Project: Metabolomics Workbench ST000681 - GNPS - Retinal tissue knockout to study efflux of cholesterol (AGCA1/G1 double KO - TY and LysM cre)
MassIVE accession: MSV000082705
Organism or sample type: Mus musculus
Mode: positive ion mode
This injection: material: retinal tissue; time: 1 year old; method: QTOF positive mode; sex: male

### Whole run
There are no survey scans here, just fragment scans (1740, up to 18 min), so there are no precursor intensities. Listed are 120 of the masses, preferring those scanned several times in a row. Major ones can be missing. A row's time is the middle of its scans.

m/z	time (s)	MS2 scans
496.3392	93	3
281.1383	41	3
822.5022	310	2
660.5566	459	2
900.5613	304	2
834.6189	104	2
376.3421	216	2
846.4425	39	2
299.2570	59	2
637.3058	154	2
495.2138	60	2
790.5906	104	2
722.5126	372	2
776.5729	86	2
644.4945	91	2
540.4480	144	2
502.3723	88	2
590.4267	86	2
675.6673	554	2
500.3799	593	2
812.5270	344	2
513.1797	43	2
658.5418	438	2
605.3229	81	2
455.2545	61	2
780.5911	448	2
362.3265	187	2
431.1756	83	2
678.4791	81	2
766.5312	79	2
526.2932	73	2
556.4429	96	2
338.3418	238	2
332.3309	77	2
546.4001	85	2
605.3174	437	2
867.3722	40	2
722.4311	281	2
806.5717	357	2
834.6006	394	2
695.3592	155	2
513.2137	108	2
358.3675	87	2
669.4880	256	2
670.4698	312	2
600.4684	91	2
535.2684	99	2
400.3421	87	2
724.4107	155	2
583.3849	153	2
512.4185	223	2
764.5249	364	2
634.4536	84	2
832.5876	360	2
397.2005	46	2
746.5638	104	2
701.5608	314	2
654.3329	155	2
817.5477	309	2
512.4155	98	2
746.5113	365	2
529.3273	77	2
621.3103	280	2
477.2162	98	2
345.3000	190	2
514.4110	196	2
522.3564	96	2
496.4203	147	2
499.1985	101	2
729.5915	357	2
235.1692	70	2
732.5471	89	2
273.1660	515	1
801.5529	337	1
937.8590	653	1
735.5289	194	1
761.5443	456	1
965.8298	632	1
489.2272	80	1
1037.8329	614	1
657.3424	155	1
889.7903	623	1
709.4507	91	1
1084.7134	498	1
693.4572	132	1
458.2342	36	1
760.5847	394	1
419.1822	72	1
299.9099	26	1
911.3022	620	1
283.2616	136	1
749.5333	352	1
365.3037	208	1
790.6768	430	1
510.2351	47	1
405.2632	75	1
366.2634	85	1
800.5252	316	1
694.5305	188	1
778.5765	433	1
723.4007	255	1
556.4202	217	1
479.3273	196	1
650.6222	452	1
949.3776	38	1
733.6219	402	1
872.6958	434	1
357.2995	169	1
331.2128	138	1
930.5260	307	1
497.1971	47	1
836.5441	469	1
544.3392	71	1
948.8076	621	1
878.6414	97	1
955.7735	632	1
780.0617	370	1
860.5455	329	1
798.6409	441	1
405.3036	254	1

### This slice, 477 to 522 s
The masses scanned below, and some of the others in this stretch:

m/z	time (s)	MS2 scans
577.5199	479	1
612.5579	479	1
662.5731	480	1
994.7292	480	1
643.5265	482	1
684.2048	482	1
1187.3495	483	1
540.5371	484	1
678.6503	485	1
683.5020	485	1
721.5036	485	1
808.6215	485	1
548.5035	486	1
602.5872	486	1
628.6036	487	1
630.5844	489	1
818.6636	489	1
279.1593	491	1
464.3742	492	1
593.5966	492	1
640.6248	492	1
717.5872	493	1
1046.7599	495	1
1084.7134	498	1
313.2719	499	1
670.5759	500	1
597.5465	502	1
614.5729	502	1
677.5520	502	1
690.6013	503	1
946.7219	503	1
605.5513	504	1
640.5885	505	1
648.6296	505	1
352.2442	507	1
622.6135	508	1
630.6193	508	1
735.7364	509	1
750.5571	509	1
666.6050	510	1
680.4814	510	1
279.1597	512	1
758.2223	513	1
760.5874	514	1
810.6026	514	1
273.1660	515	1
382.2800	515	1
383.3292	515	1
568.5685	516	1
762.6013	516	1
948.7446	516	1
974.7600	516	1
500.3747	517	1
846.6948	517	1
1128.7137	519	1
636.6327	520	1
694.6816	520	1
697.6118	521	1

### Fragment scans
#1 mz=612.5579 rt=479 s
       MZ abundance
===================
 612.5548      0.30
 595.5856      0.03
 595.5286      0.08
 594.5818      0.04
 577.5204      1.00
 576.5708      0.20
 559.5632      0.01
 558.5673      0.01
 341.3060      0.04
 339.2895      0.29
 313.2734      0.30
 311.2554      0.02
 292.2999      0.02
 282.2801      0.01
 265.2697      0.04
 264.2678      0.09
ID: Fragments are those of a diacylglycerol. Mass fits DG 16:0_18:1, C37H70O5, as [M+NH4]+.
Peak assignments:
- 264.2678: C18H34N+
- 313.2734: C19H37O3+
- 339.2895: C21H39O3+
- 577.5204: C37H69O4+
- 595.5286: C37H71O5+
- 612.5548: C37H74NO5+ (precursor)

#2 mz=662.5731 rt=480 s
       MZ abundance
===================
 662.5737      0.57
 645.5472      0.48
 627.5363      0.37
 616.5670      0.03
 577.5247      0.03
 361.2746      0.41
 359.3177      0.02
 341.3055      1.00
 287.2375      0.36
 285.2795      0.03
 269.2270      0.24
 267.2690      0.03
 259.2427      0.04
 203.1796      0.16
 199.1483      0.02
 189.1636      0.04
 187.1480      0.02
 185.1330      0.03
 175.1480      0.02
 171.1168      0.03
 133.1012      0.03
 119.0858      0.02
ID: Lipid: DG 18:0_20:4 (C41H72O5, [M+NH4]+).
Peak assignments:
- 189.1636: C14H21+
- 203.1796: C15H23+
- 269.2270: C20H29+
- 287.2375: C20H31O+
- 341.3055: C21H41O3+
- 361.2746: C23H37O3+
- 627.5363: C41H71O4+
- 645.5472: C41H73O5+
- 662.5737: C41H76NO5+ (precursor)

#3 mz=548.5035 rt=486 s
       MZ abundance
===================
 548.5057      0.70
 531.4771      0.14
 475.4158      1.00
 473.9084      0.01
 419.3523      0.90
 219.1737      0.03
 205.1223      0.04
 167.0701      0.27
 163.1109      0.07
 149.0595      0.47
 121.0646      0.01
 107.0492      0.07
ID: Composition C35H66NO3+; not identified further. Estimated probability 1.00. Likely class: Fatty Acyls.
Peak assignments:
- 107.0492: C7H7O+
- 149.0595: C9H9O2+
- 163.1109: C11H15O+
- 167.0701: C9H11O3+
- 419.3523: C27H47O3+
- 475.4158: C31H55O3+
- 531.4771: C35H63O3+
- 548.5057: C35H66NO3+ (precursor)

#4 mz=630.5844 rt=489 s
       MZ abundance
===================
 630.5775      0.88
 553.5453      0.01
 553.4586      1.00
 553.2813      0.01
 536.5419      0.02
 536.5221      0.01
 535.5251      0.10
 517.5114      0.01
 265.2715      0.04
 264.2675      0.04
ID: Ion formula probably C39H77NNaO3+. Another ion of the same compound would help confirm this. Some main peaks are unassigned, so the spectrum may be mixed.

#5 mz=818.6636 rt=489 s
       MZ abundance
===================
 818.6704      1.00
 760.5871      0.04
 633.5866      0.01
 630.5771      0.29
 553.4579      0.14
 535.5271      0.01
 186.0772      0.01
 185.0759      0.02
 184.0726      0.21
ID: [M+H]+ of PC 38:0, C46H92NO8P (rule-based lipid annotation).
Peak assignments:
- 184.0726: C5H15NO4P+
- 553.4579: C30H66O6P+
- 760.5871: C42H83NO8P+
- 818.6704: C46H93NO8P+ (precursor)

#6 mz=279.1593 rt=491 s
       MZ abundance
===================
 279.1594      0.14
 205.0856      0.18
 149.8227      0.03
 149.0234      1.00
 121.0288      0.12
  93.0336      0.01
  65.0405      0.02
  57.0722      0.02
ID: Ion C16H23O4+, likely [M+H]+ of C16H22O4; structure open. Estimated probability 0.97. Likely class: Benzene and substituted derivatives.
Peak assignments:
- 121.0288: C7H5O2+
- 149.0234: C8H5O3+
- 205.0856: C12H13O3+
- 279.1594: C16H23O4+ (precursor)
Ranked candidates for C16H22O4 [M+H]+:
- Octyl hydrogen phthalate, CCCCCCCCOC(=O)c1ccccc1C(=O)O, p=0.48
- Dibutyl phthalate, CCCCOC(=O)c1ccccc1C(=O)OCCCC, p=0.16
- not listed, p=0.36

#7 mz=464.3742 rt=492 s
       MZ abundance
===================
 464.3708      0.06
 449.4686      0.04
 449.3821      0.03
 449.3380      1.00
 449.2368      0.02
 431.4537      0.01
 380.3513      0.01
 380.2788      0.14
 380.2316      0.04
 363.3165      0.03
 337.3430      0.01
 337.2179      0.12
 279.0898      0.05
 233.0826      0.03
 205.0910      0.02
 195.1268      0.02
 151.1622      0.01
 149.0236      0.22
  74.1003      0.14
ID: Ion formula probably C28H50NO4+. A better scan would help confirm this. Some main peaks are unassigned, so the spectrum may be mixed.

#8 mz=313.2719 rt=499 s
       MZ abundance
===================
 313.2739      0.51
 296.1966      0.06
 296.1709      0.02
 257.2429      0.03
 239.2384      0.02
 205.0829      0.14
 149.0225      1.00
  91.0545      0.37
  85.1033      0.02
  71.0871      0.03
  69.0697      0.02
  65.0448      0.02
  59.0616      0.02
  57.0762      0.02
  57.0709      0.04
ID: Composition C19H37O3+; not identified further. Possibly formed in the source.

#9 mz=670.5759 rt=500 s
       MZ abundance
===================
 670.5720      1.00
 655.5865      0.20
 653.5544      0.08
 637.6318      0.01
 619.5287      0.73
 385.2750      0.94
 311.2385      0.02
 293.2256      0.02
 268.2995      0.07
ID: Ion formula probably C43H76NO4+. Estimated probability 0.82.
Peak assignments:
- 268.2995: C18H38N+
- 385.2750: C25H37O3+
- 619.5287: C42H69NO2+•
- 670.5720: C43H76NO4+ (precursor)

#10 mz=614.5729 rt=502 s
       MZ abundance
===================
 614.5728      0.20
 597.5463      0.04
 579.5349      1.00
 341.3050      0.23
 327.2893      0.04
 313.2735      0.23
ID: Lipid: DG 16:0_18:0 (C37H72O5, [M+NH4]+).
Peak assignments:
- 313.2735: C19H37O3+
- 341.3050: C21H41O3+
- 579.5349: C37H71O4+
- 614.5728: C37H76NO5+ (precursor)

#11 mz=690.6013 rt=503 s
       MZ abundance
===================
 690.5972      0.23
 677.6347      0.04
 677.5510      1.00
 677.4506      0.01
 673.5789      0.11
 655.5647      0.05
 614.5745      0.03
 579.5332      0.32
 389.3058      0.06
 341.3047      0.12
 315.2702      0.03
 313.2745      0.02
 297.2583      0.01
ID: Ion formula probably C43H80NO5+. A better scan would help confirm this. Some main peaks are unassigned, so the spectrum may be mixed.

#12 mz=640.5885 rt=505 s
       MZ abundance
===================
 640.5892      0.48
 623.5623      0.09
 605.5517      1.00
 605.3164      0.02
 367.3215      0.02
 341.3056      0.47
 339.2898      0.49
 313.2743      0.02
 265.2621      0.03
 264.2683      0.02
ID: diacylglycerol; DG 18:0_18:1; C39H74O5; [M+NH4]+.
Peak assignments:
- 339.2898: C21H39O3+
- 341.3056: C21H41O3+
- 605.5517: C39H73O4+
- 623.5623: C39H75O5+
- 640.5892: C39H78NO5+ (precursor)

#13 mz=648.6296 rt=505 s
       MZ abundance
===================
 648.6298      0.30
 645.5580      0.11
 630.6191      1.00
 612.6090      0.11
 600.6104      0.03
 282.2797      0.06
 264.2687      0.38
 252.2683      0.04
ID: [M+H]+ of Cer 18:1;O2/24:1, C42H81NO3 (rule-based lipid annotation).
Peak assignments:
- 264.2687: C18H34N+
- 282.2797: C18H36NO+
- 612.6090: C42H78NO+
- 630.6191: C42H80NO2+
- 648.6298: C42H82NO3+ (precursor)

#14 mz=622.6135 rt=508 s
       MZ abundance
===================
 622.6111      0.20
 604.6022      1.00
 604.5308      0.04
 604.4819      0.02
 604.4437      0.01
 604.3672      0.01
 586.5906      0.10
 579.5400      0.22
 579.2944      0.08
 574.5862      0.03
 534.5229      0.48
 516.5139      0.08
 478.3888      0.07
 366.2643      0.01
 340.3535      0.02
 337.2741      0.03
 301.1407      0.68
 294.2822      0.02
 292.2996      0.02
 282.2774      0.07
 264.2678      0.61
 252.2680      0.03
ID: Lipid: Cer 18:1;O2/22:0 (C40H79NO3, [M+H]+).
Peak assignments:
- 264.2678: C18H34N+
- 282.2774: C18H36NO+
- 534.5229: C35H68NO2+
- 586.5906: C40H76NO+
- 604.6022: C40H78NO2+
- 622.6111: C40H80NO3+ (precursor)

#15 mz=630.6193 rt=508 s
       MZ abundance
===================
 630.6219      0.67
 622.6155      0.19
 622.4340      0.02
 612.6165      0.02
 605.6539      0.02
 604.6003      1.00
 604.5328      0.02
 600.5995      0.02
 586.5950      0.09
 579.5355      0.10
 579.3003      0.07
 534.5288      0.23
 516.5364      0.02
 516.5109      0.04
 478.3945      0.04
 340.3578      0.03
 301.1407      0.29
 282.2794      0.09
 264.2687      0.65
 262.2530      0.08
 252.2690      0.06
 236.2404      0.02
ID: Composition C42H80NO2+; not identified further. Estimated probability 0.97. Likely class: Sphingolipids.
Peak assignments:
- 252.2690: C17H34N+
- 262.2530: C18H32N+
- 264.2687: C18H34N+
- 282.2794: C18H36NO+
- 516.5109: C35H66NO+
- 586.5950: C40H76NO+
- 604.6003: C40H78NO2+
- 630.6219: C42H80NO2+ (precursor)

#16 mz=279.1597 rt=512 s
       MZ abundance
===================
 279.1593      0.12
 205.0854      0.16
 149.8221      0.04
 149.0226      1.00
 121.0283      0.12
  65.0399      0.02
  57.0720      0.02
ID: Ion C16H23O4+, likely [M+H]+ of C16H22O4; structure open. Estimated probability 0.96. Likely class: Benzene and substituted derivatives.
Peak assignments:
- 121.0283: C7H5O2+
- 149.0226: C8H5O3+
- 205.0854: C12H13O3+
- 279.1593: C16H23O4+ (precursor)
Ranked candidates for C16H22O4 [M+H]+:
- Octyl hydrogen phthalate, CCCCCCCCOC(=O)c1ccccc1C(=O)O, p=0.49
- Dibutyl phthalate, CCCCOC(=O)c1ccccc1C(=O)OCCCC, p=0.11
- Diisobutyl phthalate, CC(C)COC(=O)c1ccccc1C(=O)OCC(C)C, p=0.03
- not listed, p=0.37

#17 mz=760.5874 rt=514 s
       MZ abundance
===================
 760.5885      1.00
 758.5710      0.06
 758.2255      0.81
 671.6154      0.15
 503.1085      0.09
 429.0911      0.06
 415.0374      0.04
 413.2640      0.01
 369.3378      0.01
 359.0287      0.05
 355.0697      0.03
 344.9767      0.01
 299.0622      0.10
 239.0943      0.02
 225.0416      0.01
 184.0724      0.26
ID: Ion formula probably C42H83NO8P+.

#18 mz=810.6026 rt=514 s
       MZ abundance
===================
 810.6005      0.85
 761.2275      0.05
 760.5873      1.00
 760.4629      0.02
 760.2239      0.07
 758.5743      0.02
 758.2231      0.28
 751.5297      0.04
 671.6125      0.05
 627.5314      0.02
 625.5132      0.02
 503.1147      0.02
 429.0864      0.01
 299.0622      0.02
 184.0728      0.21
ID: Ion C46H85NO8P+, likely [M+H]+ of C46H84NO8P; structure open. Estimated probability 0.96. Likely class: Glycerophospholipids.
Peak assignments:
- 184.0728: C5H15NO4P+
- 760.5873: C42H83NO8P+
- 810.6005: C46H85NO8P+ (precursor)

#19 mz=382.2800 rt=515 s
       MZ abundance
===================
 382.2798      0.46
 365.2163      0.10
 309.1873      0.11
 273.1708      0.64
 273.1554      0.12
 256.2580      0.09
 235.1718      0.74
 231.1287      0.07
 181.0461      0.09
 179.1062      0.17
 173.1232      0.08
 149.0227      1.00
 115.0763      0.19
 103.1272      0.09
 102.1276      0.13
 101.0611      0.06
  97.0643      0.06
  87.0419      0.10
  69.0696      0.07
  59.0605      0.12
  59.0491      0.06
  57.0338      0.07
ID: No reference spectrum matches. No confident formula. By mass alone: 102.1276 C6H16N+, 69.0696 C5H9+, 59.0605 C2H7N2+, 59.0491 C3H7O+, 57.0338 C3H5O+.

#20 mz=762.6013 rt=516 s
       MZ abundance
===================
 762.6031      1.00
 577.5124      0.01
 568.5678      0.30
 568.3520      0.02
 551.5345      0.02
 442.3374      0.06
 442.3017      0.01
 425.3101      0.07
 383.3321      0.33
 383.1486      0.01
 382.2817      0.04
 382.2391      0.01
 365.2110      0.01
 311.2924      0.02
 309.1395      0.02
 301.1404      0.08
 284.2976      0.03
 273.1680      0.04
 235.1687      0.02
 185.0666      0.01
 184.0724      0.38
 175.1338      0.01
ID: phosphatidylcholine; PC 34:0; C42H84NO8P; [M+H]+.
Peak assignments:
- 184.0724: C5H15NO4P+
- 235.1687: C15H23O2+
- 273.1680: C14H25O5+
- 301.1404: C11H26O7P+
- 311.2924: C20H39O2+
- 383.3321: C27H43O+
- 568.5678: C36H74NO3+
- 762.6031: C42H85NO8P+ (precursor)

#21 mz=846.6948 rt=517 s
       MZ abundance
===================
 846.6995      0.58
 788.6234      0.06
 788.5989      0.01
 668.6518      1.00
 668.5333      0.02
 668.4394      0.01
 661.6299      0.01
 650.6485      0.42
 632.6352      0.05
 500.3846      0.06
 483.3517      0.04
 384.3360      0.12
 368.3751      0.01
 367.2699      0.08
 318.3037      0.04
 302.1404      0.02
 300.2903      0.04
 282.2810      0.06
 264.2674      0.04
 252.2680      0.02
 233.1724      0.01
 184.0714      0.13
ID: Ion formula probably C48H97NO8P+. Estimated probability 0.59.
Peak assignments:
- 300.2903: C18H38NO2+
- 500.3846: C28H55NO4P+
- 632.6352: C42H82NO2+
- 668.6518: C42H86NO4+
- 846.6995: C48H97NO8P+ (precursor)

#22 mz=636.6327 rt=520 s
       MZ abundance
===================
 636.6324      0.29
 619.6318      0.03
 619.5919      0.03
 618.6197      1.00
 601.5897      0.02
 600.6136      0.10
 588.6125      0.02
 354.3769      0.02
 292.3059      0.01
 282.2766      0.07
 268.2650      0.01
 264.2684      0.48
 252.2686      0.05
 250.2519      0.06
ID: Fragments are those of a ceramide. Mass fits Cer 18:1;O2/23:0, C41H81NO3, as [M+H]+. Double-bond positions are not determined.
Peak assignments:
- 250.2519: C17H32N+
- 252.2686: C17H34N+
- 264.2684: C18H34N+
- 618.6197: C41H80NO2+
- 636.6324: C41H82NO3+ (precursor)

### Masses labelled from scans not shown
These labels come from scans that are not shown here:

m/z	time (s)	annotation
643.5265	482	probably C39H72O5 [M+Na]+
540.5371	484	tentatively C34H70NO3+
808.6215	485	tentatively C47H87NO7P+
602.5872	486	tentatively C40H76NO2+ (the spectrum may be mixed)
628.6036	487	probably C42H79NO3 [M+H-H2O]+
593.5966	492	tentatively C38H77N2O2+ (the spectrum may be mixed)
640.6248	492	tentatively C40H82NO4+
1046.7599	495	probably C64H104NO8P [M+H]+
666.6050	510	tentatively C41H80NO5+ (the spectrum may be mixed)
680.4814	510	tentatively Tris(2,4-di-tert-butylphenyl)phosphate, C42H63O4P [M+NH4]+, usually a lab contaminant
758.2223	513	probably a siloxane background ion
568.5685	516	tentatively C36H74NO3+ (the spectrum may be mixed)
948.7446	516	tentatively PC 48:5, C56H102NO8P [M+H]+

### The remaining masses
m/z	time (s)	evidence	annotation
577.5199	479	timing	probably [M+H-H2O]+ of the molecule that gives 612.5579 (DG 16:0_18:1)
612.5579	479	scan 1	DG 16:0_18:1, C37H70O5 [M+NH4]+
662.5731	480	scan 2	DG 18:0_20:4, C41H72O5 [M+NH4]+
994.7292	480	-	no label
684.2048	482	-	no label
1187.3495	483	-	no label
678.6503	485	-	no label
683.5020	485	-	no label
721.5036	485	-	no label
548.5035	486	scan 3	C35H66NO3+
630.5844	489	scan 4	tentatively C39H77NNaO3+ (the spectrum may be mixed)
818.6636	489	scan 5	PC 38:0, C46H92NO8P [M+H]+
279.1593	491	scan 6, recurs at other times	probably C16H22O4 [M+H]+ (perhaps background, or a peak's tail)
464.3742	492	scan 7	tentatively C28H50NO4+ (the spectrum may be mixed)
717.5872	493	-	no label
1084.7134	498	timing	probably [M+K]+ of the molecule that gives 1046.7599 (C64H104NO8P)
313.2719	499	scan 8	probably C19H37O3+
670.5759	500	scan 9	tentatively C43H76NO4+
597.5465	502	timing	probably [M+H]+ of the molecule that gives 614.5729 (DG 16:0_18:0)
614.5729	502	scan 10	DG 16:0_18:0, C37H72O5 [M+NH4]+
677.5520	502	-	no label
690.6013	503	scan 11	tentatively C43H80NO5+ (the spectrum may be mixed)
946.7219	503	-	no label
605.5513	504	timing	probably [M+H-H2O]+ of the molecule that gives 640.5885 (DG 18:0_18:1)
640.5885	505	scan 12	DG 18:0_18:1, C39H74O5 [M+NH4]+
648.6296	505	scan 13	Cer 18:1;O2/24:1, C42H81NO3 [M+H]+
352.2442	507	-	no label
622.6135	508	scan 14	Cer 18:1;O2/22:0, C40H79NO3 [M+H]+
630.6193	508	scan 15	C42H80NO2+
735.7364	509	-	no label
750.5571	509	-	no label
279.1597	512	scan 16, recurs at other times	probably C16H22O4 [M+H]+ (perhaps background, or a peak's tail)
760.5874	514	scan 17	tentatively C42H83NO8P+
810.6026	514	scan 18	probably C46H84NO8P [M+H]+
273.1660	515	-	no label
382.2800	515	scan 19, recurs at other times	no label (perhaps background, or a peak's tail)
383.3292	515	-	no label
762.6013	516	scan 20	PC 34:0, C42H84NO8P [M+H]+
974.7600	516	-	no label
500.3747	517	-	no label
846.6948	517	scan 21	tentatively C48H97NO8P+
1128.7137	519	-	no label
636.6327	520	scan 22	Cer 18:1;O2/23:0, C41H81NO3 [M+H]+
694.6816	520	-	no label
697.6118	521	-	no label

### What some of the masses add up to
- At 479 s, 2 masses probably come from one molecule, DG 16:0_18:1 (C37H70O5): 612.5579 [M+NH4]+ and 577.5199 [M+H-H2O]+.
- At 495 s, 2 masses probably come from one molecule, C64H104NO8P: 1046.7599 [M+H]+ and 1084.7134 [M+K]+.
- At 502 s, 2 masses probably come from one molecule, DG 16:0_18:0 (C37H72O5): 614.5729 [M+NH4]+ and 597.5465 [M+H]+.
- At 505 s, 2 masses probably come from one molecule, DG 18:0_18:1 (C39H74O5): 640.5885 [M+NH4]+ and 605.5513 [M+H-H2O]+.